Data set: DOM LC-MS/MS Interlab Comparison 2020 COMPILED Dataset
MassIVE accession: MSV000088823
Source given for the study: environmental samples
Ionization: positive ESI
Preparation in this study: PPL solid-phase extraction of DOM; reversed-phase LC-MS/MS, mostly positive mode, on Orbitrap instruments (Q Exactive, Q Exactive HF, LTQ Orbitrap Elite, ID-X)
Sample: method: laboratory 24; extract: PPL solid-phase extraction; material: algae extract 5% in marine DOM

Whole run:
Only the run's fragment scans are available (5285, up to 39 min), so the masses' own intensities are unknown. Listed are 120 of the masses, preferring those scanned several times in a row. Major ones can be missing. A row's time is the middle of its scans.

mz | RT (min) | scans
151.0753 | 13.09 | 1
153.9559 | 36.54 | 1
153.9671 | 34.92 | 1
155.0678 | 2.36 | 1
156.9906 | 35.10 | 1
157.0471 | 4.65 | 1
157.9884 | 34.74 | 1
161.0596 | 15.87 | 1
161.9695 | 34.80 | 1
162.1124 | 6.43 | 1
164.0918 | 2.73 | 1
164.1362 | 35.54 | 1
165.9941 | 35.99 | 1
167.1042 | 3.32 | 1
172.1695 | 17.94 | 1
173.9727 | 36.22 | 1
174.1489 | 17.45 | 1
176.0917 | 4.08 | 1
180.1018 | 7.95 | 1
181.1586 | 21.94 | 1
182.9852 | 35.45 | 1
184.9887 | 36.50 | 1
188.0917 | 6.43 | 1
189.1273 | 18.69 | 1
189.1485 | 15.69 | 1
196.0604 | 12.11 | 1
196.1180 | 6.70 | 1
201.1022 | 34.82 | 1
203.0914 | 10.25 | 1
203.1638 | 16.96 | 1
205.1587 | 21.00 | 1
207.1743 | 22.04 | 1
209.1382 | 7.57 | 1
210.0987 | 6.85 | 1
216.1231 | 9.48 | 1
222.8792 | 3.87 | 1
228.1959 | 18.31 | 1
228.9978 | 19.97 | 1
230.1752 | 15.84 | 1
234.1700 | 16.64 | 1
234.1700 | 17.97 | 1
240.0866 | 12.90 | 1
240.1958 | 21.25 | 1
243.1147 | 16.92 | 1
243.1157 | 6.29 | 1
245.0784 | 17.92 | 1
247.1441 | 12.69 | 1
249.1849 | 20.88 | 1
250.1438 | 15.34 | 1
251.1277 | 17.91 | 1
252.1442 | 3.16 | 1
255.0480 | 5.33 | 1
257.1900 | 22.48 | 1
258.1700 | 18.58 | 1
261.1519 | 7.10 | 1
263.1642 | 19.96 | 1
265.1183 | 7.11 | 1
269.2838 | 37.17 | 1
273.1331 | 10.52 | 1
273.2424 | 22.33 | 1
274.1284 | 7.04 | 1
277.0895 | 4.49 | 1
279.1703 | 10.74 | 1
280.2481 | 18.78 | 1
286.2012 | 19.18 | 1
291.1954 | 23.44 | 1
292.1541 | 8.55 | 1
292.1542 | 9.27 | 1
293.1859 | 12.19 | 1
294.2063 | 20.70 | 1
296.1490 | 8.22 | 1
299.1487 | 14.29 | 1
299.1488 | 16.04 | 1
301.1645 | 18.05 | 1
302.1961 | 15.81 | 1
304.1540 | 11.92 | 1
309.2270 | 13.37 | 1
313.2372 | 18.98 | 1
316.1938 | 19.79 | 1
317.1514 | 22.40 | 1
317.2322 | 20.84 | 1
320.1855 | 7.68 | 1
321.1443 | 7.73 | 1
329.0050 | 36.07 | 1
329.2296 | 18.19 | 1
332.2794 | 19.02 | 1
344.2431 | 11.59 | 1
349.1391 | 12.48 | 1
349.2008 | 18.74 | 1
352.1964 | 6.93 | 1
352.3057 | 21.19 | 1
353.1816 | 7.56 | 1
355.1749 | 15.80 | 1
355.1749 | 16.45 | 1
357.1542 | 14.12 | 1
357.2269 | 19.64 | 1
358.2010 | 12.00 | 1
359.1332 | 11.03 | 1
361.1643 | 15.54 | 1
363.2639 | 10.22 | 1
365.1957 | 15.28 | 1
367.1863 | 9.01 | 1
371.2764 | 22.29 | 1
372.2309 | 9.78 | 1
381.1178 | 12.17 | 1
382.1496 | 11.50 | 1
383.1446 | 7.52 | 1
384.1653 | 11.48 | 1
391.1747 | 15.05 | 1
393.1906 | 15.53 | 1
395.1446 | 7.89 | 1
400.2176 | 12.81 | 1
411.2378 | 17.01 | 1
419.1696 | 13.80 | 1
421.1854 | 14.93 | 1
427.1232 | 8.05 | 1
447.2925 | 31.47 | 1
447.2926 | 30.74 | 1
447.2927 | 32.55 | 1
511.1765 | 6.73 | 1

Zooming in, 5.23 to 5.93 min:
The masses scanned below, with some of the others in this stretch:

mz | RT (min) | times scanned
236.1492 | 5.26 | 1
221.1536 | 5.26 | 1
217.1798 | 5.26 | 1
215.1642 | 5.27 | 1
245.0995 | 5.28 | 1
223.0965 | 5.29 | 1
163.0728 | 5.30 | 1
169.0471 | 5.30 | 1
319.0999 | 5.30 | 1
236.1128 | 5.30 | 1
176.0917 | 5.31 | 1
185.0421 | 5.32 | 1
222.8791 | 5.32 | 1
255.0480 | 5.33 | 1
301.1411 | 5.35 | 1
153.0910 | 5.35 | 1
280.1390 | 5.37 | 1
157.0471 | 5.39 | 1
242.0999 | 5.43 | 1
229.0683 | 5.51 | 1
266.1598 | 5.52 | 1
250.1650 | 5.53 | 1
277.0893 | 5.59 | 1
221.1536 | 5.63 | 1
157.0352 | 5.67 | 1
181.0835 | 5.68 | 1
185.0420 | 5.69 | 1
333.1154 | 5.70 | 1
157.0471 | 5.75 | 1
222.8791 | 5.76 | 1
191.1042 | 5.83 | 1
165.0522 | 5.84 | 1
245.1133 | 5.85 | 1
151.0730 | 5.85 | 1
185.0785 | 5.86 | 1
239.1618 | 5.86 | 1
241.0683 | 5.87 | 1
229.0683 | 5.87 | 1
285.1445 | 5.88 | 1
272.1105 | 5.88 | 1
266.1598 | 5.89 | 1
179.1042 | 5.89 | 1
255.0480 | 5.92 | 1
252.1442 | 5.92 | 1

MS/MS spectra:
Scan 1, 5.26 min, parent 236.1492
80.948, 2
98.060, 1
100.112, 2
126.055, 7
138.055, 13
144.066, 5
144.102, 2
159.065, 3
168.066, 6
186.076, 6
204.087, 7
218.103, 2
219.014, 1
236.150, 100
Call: Best ion formula, uncertain: C10H22NO5+. The call may need more than this one scan.

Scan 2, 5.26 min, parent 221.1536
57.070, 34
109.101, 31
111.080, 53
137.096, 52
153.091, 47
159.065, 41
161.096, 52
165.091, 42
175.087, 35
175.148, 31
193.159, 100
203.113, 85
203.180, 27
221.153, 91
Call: Fragment formulas: 193.159 C13H21O+, 111.080 C7H11O+. The ion is C14H21O2+.

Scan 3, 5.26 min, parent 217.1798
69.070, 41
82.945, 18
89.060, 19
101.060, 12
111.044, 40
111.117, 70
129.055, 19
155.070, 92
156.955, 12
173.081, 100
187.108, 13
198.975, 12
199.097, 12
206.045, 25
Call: Assigned ions: 111.117 C8H15+, 101.060 C5H9O2+, 69.070 C5H9+. C12H25O3+; most likely C12H24O3 as [M+H]+. No structure assigned.

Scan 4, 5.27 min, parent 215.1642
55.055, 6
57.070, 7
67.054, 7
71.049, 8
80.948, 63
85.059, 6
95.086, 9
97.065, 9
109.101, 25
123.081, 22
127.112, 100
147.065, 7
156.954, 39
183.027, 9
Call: Assigned ions: 127.112 C8H15O+, 109.101 C8H13+, 97.065 C6H9O+, 95.086 C7H11+, 71.049 C4H7O+, 57.070 C4H9+. Best ion formula, uncertain: C12H23O3+.

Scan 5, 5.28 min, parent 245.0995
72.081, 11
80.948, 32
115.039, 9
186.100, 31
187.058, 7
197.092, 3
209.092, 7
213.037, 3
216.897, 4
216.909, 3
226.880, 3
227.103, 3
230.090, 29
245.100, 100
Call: Fragments with one fitting formula: 72.081 C4H10N+. Formula: undetermined. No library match.

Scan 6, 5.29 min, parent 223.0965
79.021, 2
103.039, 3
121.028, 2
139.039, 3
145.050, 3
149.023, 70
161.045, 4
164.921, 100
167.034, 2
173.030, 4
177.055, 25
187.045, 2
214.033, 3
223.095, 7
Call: Mass differences fit C2H6O to 177.055. Fragment formulas: 177.055 C10H9O3+, 149.023 C8H5O3+. The ion is C12H15O4+. Some main peaks are unassigned, so the spectrum may be mixed.

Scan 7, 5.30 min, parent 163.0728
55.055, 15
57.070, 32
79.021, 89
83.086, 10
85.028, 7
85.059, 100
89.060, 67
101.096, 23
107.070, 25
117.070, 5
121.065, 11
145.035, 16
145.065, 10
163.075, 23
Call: Assigned ions: 145.065 C10H9O+, 121.065 C8H9O+, 117.070 C9H9+, 85.028 C4H5O2+, 55.055 C4H7+. C10H11O2+; most likely C10H10O2 as [M+H]+. No structure assigned. Some main peaks are unassigned, so the spectrum may be mixed.

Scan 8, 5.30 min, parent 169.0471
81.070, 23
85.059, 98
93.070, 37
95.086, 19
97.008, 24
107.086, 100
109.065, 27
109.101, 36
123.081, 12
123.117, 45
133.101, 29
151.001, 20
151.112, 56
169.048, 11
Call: Best ion formula, uncertain: C6H10NaO4+. Some main peaks are unassigned, so the spectrum may be mixed.

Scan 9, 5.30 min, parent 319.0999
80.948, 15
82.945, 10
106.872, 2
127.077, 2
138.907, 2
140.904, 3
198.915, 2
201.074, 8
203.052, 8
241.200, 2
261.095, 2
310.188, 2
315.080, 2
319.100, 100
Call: Peaks explained: 261.095 C9H18NaO7+, 203.052 C6H12NaO6+, 201.074 C7H14NaO5+. C11H20NaO9+; most likely C11H20O9 as [M+Na]+. No structure assigned.

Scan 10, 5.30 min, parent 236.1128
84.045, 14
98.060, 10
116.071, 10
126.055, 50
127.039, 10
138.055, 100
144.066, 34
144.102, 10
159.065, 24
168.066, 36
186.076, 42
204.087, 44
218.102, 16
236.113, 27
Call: Mass differences fit H2O to 218.102, CH4O to 204.087. Fragments: 204.087 C8H14NO5+, 138.055 C7H8NO2+, 126.055 C6H8NO2+. C9H18NO6+; most likely C9H17NO6 as [M+H]+. No structure assigned.
Structure candidates for C9H17NO6 [M+H]+, most likely first: COC1C(O)C(CO)OC(O)C1NC(C)=O 0.13; Methyl 2-acetamido-2-deoxy-glucopyranoside, COC1OC(CO)C(O)C(O)C1NC(C)=O 0.10; other 0.77

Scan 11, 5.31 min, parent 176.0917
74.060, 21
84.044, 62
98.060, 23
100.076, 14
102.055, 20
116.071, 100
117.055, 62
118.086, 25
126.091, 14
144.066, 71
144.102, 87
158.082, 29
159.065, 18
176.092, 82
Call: Assigned product ions: 144.066 C6H10NO3+, 117.055 C5H9O3+, 116.071 C5H10NO2+. C7H14NO4+; most likely C7H13NO4 as [M+H]+. No structure assigned.

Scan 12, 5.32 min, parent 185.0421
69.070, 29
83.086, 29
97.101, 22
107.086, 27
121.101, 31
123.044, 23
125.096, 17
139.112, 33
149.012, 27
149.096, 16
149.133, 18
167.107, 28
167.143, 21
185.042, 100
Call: The ion is C6H10NaO5+.

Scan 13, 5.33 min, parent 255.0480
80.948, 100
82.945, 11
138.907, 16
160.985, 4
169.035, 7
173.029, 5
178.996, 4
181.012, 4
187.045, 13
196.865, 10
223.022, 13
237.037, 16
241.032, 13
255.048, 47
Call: Mass differences fit H2O to 237.037, CH4O to 223.022. Formula: undetermined. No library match.

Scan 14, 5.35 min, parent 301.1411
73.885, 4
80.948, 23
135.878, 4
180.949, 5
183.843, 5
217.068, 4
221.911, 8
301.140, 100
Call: Best ion formula, uncertain: C16H22NaO4+.

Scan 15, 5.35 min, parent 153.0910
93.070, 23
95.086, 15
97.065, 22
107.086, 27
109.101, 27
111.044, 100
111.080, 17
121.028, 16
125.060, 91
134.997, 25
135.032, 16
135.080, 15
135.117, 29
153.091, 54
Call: The ion is C9H13O2+.

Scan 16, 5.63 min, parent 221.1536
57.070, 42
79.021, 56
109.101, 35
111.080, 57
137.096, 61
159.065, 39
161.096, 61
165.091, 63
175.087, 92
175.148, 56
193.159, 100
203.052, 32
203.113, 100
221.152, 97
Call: Assigned product ions: 193.159 C13H21O+, 165.091 C10H13O2+, 161.096 C11H13O+, 137.096 C9H13O+. The ion is C14H21O2+.

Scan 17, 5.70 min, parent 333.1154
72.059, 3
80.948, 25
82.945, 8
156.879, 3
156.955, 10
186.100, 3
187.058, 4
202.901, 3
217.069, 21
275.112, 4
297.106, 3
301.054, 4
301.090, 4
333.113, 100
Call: Mass differences fit CH4O to 301.090, C6H10O4 to 187.058. Formula: undetermined. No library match.

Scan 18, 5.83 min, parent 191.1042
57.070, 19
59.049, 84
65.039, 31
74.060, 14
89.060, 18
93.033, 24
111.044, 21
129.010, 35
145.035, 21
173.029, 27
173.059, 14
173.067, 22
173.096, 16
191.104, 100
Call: Assigned product ions: 111.044 C6H7O2+, 93.033 C6H5O+, 65.039 C5H5+, 59.049 C3H7O+, 57.070 C4H9+. Best ion formula, uncertain: C10H16NaO2+.

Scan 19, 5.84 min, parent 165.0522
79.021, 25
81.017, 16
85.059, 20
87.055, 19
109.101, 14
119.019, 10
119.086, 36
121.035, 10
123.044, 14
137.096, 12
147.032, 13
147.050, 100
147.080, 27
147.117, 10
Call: Fragments with one fitting formula: 123.044 C7H7O2+. Formula: undetermined. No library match.

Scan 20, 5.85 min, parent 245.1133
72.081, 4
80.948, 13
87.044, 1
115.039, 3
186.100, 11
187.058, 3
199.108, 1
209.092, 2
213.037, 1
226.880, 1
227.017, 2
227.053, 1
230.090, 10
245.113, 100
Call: Mass differences fit 2 H2O to 209.092, CH2O2 to 199.108. Peaks explained: 209.092 C10H13N2O3+, 199.108 C9H15N2O3+, 115.039 C5H7O3+, 87.044 C4H7O2+, 72.081 C4H10N+. The ion is C10H17N2O5+.

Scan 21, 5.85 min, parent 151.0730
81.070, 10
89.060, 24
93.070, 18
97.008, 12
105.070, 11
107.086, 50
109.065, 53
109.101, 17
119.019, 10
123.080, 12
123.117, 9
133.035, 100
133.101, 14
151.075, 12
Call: Fragments: 123.080 C8H11O+, 109.065 C7H9O+, 107.086 C8H11+, 105.070 C8H9+, 93.070 C7H9+, 81.070 C6H9+. C9H11O2+; most likely C9H10O2 as [M+H]+. No structure assigned.

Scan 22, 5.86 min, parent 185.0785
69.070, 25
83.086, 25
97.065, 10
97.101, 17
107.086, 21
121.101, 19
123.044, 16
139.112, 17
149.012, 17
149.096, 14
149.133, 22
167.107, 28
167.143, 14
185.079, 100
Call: Assigned product ions: 97.065 C6H9O+, 83.086 C6H11+, 69.070 C5H9+. Best ion formula, uncertain: C7H14NaO4+.

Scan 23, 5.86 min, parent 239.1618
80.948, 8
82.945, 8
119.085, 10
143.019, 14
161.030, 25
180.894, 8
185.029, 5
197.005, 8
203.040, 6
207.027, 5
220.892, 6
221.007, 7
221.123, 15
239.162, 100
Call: Best ion formula, uncertain: C12H24NaO3+. This ion alone may not settle the call.

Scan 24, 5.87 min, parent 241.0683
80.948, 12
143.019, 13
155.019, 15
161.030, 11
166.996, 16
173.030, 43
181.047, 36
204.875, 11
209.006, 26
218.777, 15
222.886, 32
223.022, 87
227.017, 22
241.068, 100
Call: Mass differences fit C2H4O2 to 181.047. Assigned ions: 181.047 C7H10NaO4+, 166.996 C5H4NaO5+. The ion is C9H14NaO6+.

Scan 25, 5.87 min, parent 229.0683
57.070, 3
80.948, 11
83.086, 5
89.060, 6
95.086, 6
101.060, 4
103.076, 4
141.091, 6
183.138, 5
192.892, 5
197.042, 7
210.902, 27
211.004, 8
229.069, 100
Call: Mass differences fit CH4O to 197.042. Fragments: 197.042 C7H10NaO5+, 89.060 C4H9O2+, 83.086 C6H11+. C8H14NaO6+; most likely C8H14O6 as [M+Na]+. No structure assigned.

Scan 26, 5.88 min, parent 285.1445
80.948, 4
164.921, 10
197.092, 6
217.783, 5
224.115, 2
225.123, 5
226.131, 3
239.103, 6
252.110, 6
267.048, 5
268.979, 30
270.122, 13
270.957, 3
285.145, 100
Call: Mass differences fit C2H6O to 239.103, C2H4O2 to 225.123. Best ion formula, uncertain: C13H21N2O5+.

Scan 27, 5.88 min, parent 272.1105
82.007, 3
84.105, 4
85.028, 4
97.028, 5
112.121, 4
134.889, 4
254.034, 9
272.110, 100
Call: The ion is C10H19NNaO6+. This ion alone may not settle the call.

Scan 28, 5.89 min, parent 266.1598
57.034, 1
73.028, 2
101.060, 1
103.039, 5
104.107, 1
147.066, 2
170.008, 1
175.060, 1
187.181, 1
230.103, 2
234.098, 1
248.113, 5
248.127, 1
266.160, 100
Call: Mass differences fit C6H10O5 to 104.107. Fragments with one fitting formula: 147.066 C6H11O4+, 103.039 C4H7O3+, 101.060 C5H9O2+, 73.028 C3H5O2+, 57.034 C3H5O+. Formula: undetermined. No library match.

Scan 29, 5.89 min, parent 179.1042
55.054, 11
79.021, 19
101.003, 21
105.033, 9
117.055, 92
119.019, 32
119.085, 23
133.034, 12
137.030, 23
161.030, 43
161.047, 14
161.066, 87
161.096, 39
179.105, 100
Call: Peaks explained: 161.096 C11H13O+, 119.085 C9H11+. C11H15O2+; most likely C11H14O2 as [M+H]+. No structure assigned.

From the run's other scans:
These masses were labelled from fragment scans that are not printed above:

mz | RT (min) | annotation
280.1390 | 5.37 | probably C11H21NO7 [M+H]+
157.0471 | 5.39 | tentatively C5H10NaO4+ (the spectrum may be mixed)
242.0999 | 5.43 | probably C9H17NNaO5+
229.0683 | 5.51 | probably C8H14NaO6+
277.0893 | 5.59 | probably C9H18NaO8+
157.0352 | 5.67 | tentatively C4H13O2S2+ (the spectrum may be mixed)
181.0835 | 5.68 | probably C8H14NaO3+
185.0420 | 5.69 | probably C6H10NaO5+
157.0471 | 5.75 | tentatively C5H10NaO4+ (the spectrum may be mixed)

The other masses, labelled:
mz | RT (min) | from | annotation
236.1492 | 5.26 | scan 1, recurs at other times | tentatively C10H22NO5+ (perhaps background, or a peak's tail)
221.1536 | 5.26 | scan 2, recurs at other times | C14H21O2+ (perhaps background, or a peak's tail)
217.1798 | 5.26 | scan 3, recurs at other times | probably C12H24O3 [M+H]+ (perhaps background, or a peak's tail)
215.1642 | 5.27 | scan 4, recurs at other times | tentatively C12H23O3+ (perhaps background, or a peak's tail)
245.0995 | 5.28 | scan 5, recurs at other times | not assigned (perhaps background, or a peak's tail)
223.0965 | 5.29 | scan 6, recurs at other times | probably C12H15O4+ (the spectrum may be mixed) (perhaps background, or a peak's tail)
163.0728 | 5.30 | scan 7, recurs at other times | probably C10H10O2 [M+H]+ (the spectrum may be mixed) (perhaps background, or a peak's tail)
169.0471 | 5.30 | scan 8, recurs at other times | tentatively C6H10NaO4+ (the spectrum may be mixed) (perhaps background, or a peak's tail)
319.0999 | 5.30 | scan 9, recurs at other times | probably C11H20O9 [M+Na]+ (perhaps background, or a peak's tail)
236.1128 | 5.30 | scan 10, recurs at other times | probably C9H17NO6 [M+H]+ (perhaps background, or a peak's tail)
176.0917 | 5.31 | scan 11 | probably C7H13NO4 [M+H]+
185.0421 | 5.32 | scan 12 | probably C6H10NaO5+
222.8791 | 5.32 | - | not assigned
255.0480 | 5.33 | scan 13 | not assigned
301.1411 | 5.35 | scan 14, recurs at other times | tentatively C16H22NaO4+ (perhaps background, or a peak's tail)
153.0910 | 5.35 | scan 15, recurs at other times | C9H13O2+ (perhaps background, or a peak's tail)
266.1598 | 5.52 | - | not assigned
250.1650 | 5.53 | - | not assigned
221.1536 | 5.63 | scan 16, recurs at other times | C14H21O2+ (perhaps background, or a peak's tail)
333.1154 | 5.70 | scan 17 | not assigned
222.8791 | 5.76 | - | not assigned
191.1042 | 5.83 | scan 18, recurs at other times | tentatively C10H16NaO2+ (perhaps background, or a peak's tail)
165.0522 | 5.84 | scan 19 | not assigned
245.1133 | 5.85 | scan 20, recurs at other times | C10H17N2O5+ (perhaps background, or a peak's tail)
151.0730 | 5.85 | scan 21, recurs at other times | probably C9H10O2 [M+H]+ (perhaps background, or a peak's tail)
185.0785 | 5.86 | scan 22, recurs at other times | tentatively C7H14NaO4+ (perhaps background, or a peak's tail)
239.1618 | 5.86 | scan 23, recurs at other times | tentatively C12H24NaO3+ (perhaps background, or a peak's tail)
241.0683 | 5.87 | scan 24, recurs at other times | probably C9H14NaO6+ (perhaps background, or a peak's tail)
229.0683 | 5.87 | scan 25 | probably C8H14O6 [M+Na]+
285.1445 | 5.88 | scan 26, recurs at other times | tentatively C13H21N2O5+ (perhaps background, or a peak's tail)
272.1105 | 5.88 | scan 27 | probably C10H19NNaO6+
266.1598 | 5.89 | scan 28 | not assigned
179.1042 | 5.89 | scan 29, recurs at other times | probably C11H14O2 [M+H]+ (perhaps background, or a peak's tail)
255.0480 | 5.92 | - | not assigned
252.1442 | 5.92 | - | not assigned